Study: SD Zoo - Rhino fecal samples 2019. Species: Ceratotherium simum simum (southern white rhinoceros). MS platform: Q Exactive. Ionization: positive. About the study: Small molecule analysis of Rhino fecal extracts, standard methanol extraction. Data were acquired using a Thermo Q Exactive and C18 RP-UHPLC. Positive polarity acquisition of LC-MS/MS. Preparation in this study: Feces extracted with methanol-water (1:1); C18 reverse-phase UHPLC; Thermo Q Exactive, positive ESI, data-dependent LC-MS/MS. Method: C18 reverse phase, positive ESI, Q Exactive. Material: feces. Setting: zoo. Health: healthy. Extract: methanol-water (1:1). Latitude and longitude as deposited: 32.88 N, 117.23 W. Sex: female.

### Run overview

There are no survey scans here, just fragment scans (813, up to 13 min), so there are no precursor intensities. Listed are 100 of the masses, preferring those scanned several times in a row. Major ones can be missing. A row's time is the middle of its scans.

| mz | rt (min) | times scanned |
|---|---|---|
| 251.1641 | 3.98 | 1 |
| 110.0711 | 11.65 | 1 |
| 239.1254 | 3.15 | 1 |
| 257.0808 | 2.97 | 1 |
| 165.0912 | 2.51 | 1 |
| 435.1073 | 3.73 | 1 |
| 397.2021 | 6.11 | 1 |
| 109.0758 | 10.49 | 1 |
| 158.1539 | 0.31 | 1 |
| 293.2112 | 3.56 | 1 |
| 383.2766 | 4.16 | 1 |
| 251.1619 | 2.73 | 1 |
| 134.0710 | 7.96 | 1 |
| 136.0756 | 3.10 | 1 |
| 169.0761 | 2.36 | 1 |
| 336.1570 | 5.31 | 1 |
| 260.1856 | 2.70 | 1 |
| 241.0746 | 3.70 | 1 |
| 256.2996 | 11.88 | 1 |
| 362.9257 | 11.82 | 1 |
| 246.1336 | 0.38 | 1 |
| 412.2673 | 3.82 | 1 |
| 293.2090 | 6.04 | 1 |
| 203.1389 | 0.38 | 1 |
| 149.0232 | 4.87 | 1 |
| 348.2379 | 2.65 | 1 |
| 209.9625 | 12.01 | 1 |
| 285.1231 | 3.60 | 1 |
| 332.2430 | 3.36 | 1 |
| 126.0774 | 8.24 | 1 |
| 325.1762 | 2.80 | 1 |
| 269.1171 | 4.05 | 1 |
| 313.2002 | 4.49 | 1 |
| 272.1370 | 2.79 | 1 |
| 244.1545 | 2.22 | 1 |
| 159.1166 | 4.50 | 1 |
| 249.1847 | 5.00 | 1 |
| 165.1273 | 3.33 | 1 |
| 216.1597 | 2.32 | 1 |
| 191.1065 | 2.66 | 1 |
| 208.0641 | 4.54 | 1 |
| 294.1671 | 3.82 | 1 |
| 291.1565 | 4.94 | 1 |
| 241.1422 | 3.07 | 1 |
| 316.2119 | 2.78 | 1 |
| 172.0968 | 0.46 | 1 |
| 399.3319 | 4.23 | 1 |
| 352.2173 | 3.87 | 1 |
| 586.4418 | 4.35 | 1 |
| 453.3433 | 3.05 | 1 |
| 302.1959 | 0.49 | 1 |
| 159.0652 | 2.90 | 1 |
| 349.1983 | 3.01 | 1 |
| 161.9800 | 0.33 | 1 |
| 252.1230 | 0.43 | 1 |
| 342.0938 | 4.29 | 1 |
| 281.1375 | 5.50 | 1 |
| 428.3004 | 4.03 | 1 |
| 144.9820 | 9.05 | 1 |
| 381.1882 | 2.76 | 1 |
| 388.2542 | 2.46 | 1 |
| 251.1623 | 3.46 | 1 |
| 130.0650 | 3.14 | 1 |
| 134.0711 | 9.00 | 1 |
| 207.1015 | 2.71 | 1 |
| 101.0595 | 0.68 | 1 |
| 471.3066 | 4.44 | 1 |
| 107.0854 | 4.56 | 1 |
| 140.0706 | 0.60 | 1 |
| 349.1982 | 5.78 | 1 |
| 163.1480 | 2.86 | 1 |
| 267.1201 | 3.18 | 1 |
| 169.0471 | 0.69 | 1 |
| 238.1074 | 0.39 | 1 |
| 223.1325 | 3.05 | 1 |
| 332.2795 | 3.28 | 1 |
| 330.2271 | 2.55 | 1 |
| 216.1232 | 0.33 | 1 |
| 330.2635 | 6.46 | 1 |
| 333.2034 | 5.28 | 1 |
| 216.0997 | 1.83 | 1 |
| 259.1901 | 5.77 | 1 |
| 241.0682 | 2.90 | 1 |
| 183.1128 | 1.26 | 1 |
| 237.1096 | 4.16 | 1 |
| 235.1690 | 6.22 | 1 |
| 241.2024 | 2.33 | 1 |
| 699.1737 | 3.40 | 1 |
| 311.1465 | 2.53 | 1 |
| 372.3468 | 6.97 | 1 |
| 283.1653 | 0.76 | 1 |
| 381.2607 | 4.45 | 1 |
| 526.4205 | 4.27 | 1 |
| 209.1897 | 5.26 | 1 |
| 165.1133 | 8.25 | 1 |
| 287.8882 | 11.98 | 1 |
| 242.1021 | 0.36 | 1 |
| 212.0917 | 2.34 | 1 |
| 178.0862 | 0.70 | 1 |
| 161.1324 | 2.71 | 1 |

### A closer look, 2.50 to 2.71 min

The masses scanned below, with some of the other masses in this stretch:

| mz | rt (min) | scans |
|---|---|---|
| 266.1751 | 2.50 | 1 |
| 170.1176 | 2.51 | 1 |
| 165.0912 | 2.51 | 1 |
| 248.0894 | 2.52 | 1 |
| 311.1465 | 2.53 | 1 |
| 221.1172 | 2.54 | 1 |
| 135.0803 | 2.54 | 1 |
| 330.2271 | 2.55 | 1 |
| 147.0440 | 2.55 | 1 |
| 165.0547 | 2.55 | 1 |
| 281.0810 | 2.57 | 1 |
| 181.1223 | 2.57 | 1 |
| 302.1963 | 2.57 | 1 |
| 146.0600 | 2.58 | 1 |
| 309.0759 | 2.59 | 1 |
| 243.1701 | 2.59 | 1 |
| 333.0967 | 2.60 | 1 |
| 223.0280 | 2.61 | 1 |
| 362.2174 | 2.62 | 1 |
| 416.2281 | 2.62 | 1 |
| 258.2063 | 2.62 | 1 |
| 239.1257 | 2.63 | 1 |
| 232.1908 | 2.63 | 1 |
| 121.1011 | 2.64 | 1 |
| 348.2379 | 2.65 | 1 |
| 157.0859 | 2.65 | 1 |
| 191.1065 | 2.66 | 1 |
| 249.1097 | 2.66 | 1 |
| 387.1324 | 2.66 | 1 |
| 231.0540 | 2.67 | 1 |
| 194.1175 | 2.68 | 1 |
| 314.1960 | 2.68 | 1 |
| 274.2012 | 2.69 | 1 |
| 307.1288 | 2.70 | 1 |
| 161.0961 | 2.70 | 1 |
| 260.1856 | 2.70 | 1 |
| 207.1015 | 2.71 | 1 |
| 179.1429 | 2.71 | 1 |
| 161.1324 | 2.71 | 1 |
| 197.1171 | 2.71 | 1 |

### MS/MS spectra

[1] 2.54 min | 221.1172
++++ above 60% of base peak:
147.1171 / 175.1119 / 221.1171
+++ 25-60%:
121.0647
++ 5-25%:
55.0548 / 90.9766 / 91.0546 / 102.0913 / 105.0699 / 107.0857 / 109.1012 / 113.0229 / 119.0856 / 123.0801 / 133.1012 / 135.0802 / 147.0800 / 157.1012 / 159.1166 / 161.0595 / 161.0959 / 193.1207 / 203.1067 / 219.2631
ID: Assigned product ions: 203.1067 C13H15O2+, 175.1119 C12H15O+, 147.1171 C11H15+, 121.0647 C8H9O+, 119.0856 C9H11+, 105.0699 C8H9+. C13H17O3+; most likely C13H16O3 as [M+H]+. No structure assigned.
Chance of each structure for C13H16O3 [M+H]+:
- 0.13 7a-but-1-enyl-3a-methyl-4,5-dihydro-2-benzofuran-1,3-dione, CCC=CC12C=CCCC1(C)C(=O)OC2=O
- 0.04 3,3,4-tris(prop-1-enyl)oxolane-2,5-dione, CC=CC1C(=O)OC(=O)C1(C=CC)C=CC
- 0.03 CC12CC=C3CCCCC3C1C(=O)OC2=O
- 0.80 something else

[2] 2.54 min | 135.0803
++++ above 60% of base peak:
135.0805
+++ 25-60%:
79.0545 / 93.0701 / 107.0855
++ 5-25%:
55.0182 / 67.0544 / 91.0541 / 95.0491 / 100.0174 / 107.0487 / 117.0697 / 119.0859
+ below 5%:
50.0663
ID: Fragments: 107.0855 C8H11+, 79.0545 C6H7+. Ion formula C9H11O+; adduct and structure open.

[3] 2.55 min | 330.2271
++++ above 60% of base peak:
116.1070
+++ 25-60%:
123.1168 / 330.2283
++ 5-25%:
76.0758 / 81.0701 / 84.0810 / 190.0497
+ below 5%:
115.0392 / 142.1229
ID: Assigned ions: 123.1168 C9H15+, 116.1070 C6H14NO+. C17H32NO5+; most likely C17H31NO5 as [M+H]+. No structure assigned. Likely class: Fatty Acyls.
Chance of each structure for C17H31NO5 [M+H]+:
- 0.09 COCCN1C(C)(C)CC(OC(=O)CCCC(=O)O)CC1(C)C (in silico)
- 0.06 COCCN1C(C)(C)CC(OC(=O)CCC(=O)OC)CC1(C)C (in silico)
- 0.85 something else

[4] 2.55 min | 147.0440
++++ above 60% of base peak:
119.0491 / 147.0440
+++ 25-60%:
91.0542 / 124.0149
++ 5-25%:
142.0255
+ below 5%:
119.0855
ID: Fragment formulas: 119.0491 C8H7O+, 91.0542 C7H7+. Ion formula C9H7O2+; adduct and structure open.

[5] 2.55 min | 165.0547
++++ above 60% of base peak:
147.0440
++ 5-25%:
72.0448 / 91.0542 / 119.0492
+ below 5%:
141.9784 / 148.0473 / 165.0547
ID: Assigned ions: 147.0440 C9H7O2+, 119.0492 C8H7O+. Ion formula C9H9O3+; adduct and structure open. Likely class: Cinnamic acids and derivatives.

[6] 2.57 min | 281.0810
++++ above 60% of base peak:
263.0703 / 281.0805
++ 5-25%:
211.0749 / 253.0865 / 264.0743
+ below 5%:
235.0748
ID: Assigned product ions: 263.0703 C17H11O3+, 253.0865 C16H13O3+, 235.0748 C16H11O2+, 211.0749 C14H11O2+. Ion formula C17H13O4+; adduct and structure open.

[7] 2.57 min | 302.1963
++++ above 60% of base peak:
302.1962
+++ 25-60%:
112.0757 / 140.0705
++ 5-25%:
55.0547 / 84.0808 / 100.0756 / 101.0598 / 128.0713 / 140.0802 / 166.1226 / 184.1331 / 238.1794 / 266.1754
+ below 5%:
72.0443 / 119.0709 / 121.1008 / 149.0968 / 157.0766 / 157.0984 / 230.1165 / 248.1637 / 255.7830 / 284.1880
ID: Ion formula C15H28NO5+; adduct and structure open.

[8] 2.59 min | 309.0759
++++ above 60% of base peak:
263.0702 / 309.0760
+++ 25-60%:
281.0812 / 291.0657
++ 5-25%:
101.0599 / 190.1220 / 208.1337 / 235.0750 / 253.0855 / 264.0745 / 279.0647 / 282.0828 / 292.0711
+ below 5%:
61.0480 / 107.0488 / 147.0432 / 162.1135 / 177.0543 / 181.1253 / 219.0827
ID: Fragments: 291.0657 C18H11O4+, 281.0812 C17H13O4+, 263.0702 C17H11O3+. Ion formula C18H13O5+; adduct and structure open.

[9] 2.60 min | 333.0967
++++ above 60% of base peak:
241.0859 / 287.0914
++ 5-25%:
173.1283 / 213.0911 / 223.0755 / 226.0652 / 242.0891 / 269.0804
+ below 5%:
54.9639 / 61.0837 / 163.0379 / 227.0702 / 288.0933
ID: Fragment formulas: 287.0914 C16H15O5+, 269.0804 C16H13O4+, 241.0859 C15H13O3+. C17H17O7+; most likely C17H16O7 as [M+H]+. No structure assigned.

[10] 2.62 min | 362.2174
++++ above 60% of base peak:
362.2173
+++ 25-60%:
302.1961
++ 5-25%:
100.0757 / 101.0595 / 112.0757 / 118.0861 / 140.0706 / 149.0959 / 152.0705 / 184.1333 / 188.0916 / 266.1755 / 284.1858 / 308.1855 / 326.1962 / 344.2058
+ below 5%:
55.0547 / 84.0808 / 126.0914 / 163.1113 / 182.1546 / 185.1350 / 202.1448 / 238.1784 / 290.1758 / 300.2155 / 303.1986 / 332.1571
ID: Fragments: 308.1855 C17H26NO4+, 302.1961 C15H28NO5+, 100.0757 C5H10NO+. C17H32NO7+; most likely C17H31NO7 as [M+H]+. No structure assigned.

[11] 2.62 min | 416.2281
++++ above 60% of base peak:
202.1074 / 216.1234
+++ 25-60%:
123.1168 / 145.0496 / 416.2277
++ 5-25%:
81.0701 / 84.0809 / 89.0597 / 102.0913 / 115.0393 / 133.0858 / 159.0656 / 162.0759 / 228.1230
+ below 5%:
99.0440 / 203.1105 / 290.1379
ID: Fragments: 216.1234 C10H18NO4+, 202.1074 C9H16NO4+, 145.0496 C6H9O4+, 123.1168 C9H15+. C20H34NO8+; most likely C20H33NO8 as [M+H]+. No structure assigned.
Chance of each structure for C20H33NO8 [M+H]+:
- 0.21 COC(=O)CCC(=O)OC1CC(C)(C)N(CCOC(=O)CCC(=O)O)C(C)(C)C1 (in silico)
- 0.79 something else

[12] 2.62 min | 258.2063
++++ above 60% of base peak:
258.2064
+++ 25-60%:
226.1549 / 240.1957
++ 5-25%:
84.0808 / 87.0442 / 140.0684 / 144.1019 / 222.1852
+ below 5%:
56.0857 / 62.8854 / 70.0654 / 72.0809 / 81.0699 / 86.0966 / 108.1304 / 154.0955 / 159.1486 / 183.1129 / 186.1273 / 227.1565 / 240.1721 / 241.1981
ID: Peaks explained: 240.1957 C14H26NO2+, 222.1852 C14H24NO+, 144.1019 C7H14NO2+, 87.0442 C4H7O2+, 84.0808 C5H10N+, 81.0699 C6H9+. C14H28NO3+; most likely C14H27NO3 as [M+H]+. No structure assigned.

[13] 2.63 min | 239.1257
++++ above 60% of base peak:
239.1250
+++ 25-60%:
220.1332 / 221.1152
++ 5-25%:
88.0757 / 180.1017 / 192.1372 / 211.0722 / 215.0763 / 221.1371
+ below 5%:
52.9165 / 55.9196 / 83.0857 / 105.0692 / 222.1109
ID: Precursor loses H2O to 221.1152. Small ions: 88.0757 C4H10NO+, 83.0857 C6H11+. No confident formula. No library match.

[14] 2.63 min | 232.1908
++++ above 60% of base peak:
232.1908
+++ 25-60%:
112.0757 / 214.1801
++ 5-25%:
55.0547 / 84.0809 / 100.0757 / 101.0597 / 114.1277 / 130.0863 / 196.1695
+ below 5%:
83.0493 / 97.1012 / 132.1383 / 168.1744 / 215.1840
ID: Fragment formulas: 214.1801 C12H24NO2+, 112.0757 C6H10NO+. C12H26NO3+; most likely C12H25NO3 as [M+H]+. No structure assigned.

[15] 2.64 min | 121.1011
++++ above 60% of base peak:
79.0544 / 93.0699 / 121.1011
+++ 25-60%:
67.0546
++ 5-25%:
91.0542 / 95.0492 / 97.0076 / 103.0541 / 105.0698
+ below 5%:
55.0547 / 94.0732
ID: Fragment formulas: 105.0698 C8H9+, 93.0699 C7H9+, 91.0542 C7H7+, 79.0544 C6H7+, 67.0546 C5H7+, 55.0547 C4H7+. Ion formula C9H13+; adduct and structure open.

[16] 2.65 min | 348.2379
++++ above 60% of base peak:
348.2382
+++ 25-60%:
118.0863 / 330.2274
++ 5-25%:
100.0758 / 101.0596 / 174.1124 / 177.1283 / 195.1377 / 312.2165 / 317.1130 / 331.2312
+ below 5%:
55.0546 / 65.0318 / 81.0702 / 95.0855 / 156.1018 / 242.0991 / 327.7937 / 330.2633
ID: Peaks explained: 330.2274 C17H32NO5+, 312.2165 C17H30NO4+, 174.1124 C8H16NO3+, 118.0863 C5H12NO2+, 101.0596 C5H9O2+, 100.0758 C5H10NO+. C17H34NO6+; most likely C17H33NO6 as [M+H]+. No structure assigned. Likely class: Fatty Acyls.

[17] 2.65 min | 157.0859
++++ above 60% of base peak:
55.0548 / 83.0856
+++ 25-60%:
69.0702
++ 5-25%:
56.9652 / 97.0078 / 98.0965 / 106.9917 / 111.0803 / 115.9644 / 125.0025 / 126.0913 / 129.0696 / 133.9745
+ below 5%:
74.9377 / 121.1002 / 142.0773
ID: Fragment formulas: 83.0856 C6H11+, 69.0702 C5H9+, 55.0548 C4H7+. Ion formula C8H13O3+; adduct and structure open.
Chance of each structure:
- 0.19 Suberic acid, O=C(O)CCCCCCC(=O)O as [M+H-H2O]+
- 0.08 3,3,5-trimethyloxane-2,6-dione, CC1CC(C)(C)C(=O)OC1=O as [M+H]+
- 0.07 3-ethyl-3-methyloxane-2,6-dione, CCC1(C)CCC(=O)OC1=O as [M+H]+
- 0.06 3,3-dimethyloxepane-2,7-dione, CC1(C)CCCC(=O)OC1=O as [M+H]+
- 0.60 something else

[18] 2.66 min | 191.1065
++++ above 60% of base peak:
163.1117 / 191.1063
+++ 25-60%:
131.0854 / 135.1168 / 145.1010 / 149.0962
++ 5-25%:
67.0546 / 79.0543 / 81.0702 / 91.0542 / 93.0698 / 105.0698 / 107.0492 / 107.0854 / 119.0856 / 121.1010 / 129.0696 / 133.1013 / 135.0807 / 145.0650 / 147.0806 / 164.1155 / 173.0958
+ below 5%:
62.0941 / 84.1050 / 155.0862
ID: Ion formula C12H15O2+; adduct and structure open.

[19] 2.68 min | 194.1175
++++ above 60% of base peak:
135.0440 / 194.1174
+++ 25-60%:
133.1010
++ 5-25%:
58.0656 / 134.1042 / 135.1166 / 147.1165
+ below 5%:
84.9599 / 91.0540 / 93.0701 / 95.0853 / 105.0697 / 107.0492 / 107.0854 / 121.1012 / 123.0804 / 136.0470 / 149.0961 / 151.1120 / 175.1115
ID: Assigned product ions: 135.0440 C8H7O2+, 133.1010 C10H13+. Ion formula C11H16NO2+; adduct and structure open.

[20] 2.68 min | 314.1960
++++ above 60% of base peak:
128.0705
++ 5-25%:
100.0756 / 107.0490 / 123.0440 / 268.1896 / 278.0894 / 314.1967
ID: Assigned ions: 268.1896 C15H26NO3+, 128.0705 C6H10NO2+, 100.0756 C5H10NO+. Ion formula C16H28NO5+; adduct and structure open.

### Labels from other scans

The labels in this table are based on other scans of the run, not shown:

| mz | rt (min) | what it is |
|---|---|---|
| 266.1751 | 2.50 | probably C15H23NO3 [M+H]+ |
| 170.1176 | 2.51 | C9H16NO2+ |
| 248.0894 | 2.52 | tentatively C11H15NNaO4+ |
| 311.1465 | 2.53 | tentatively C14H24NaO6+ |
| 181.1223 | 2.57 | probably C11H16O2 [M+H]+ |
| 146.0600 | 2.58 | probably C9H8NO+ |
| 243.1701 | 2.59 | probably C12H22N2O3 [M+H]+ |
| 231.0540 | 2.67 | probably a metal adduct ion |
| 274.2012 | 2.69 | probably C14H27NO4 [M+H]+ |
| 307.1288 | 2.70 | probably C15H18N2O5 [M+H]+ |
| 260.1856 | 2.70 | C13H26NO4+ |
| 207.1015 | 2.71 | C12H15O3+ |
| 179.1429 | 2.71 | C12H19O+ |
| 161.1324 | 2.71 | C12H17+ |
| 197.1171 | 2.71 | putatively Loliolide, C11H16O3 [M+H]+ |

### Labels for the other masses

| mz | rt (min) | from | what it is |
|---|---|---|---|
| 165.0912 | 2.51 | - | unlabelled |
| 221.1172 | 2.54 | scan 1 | probably C13H16O3 [M+H]+ |
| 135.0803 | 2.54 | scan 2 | C9H11O+ |
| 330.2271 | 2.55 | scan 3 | probably C17H31NO5 [M+H]+ |
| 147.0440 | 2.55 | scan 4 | C9H7O2+ |
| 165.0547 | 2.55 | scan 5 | C9H9O3+ |
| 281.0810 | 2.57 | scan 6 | C17H13O4+ |
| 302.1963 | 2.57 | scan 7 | C15H28NO5+ |
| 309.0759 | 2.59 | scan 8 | C18H13O5+ |
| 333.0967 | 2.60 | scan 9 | probably C17H16O7 [M+H]+ |
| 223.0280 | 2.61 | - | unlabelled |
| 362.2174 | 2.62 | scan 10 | probably C17H31NO7 [M+H]+ |
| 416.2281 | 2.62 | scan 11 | probably C20H33NO8 [M+H]+ |
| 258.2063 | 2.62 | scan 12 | probably C14H27NO3 [M+H]+ |
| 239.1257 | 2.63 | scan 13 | unlabelled |
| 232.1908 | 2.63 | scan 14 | probably C12H25NO3 [M+H]+ |
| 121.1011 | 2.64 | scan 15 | C9H13+ |
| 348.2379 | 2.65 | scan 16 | probably C17H33NO6 [M+H]+ |
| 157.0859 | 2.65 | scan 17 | C8H13O3+ |
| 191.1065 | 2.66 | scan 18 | C12H15O2+ |
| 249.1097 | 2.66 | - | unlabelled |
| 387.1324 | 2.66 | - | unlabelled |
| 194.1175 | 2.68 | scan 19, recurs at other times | C11H16NO2+ (perhaps background, or a peak's tail) |
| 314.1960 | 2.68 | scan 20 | C16H28NO5+ |
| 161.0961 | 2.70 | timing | probably [M+H-2H2O]+ of the molecule that gives 197.1171 (putatively Loliolide) |

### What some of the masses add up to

- At 2.71 min, 2 masses probably come from one molecule, putatively Loliolide (C11H16O3): 197.1171 [M+H]+ and 161.0961 [M+H-2H2O]+.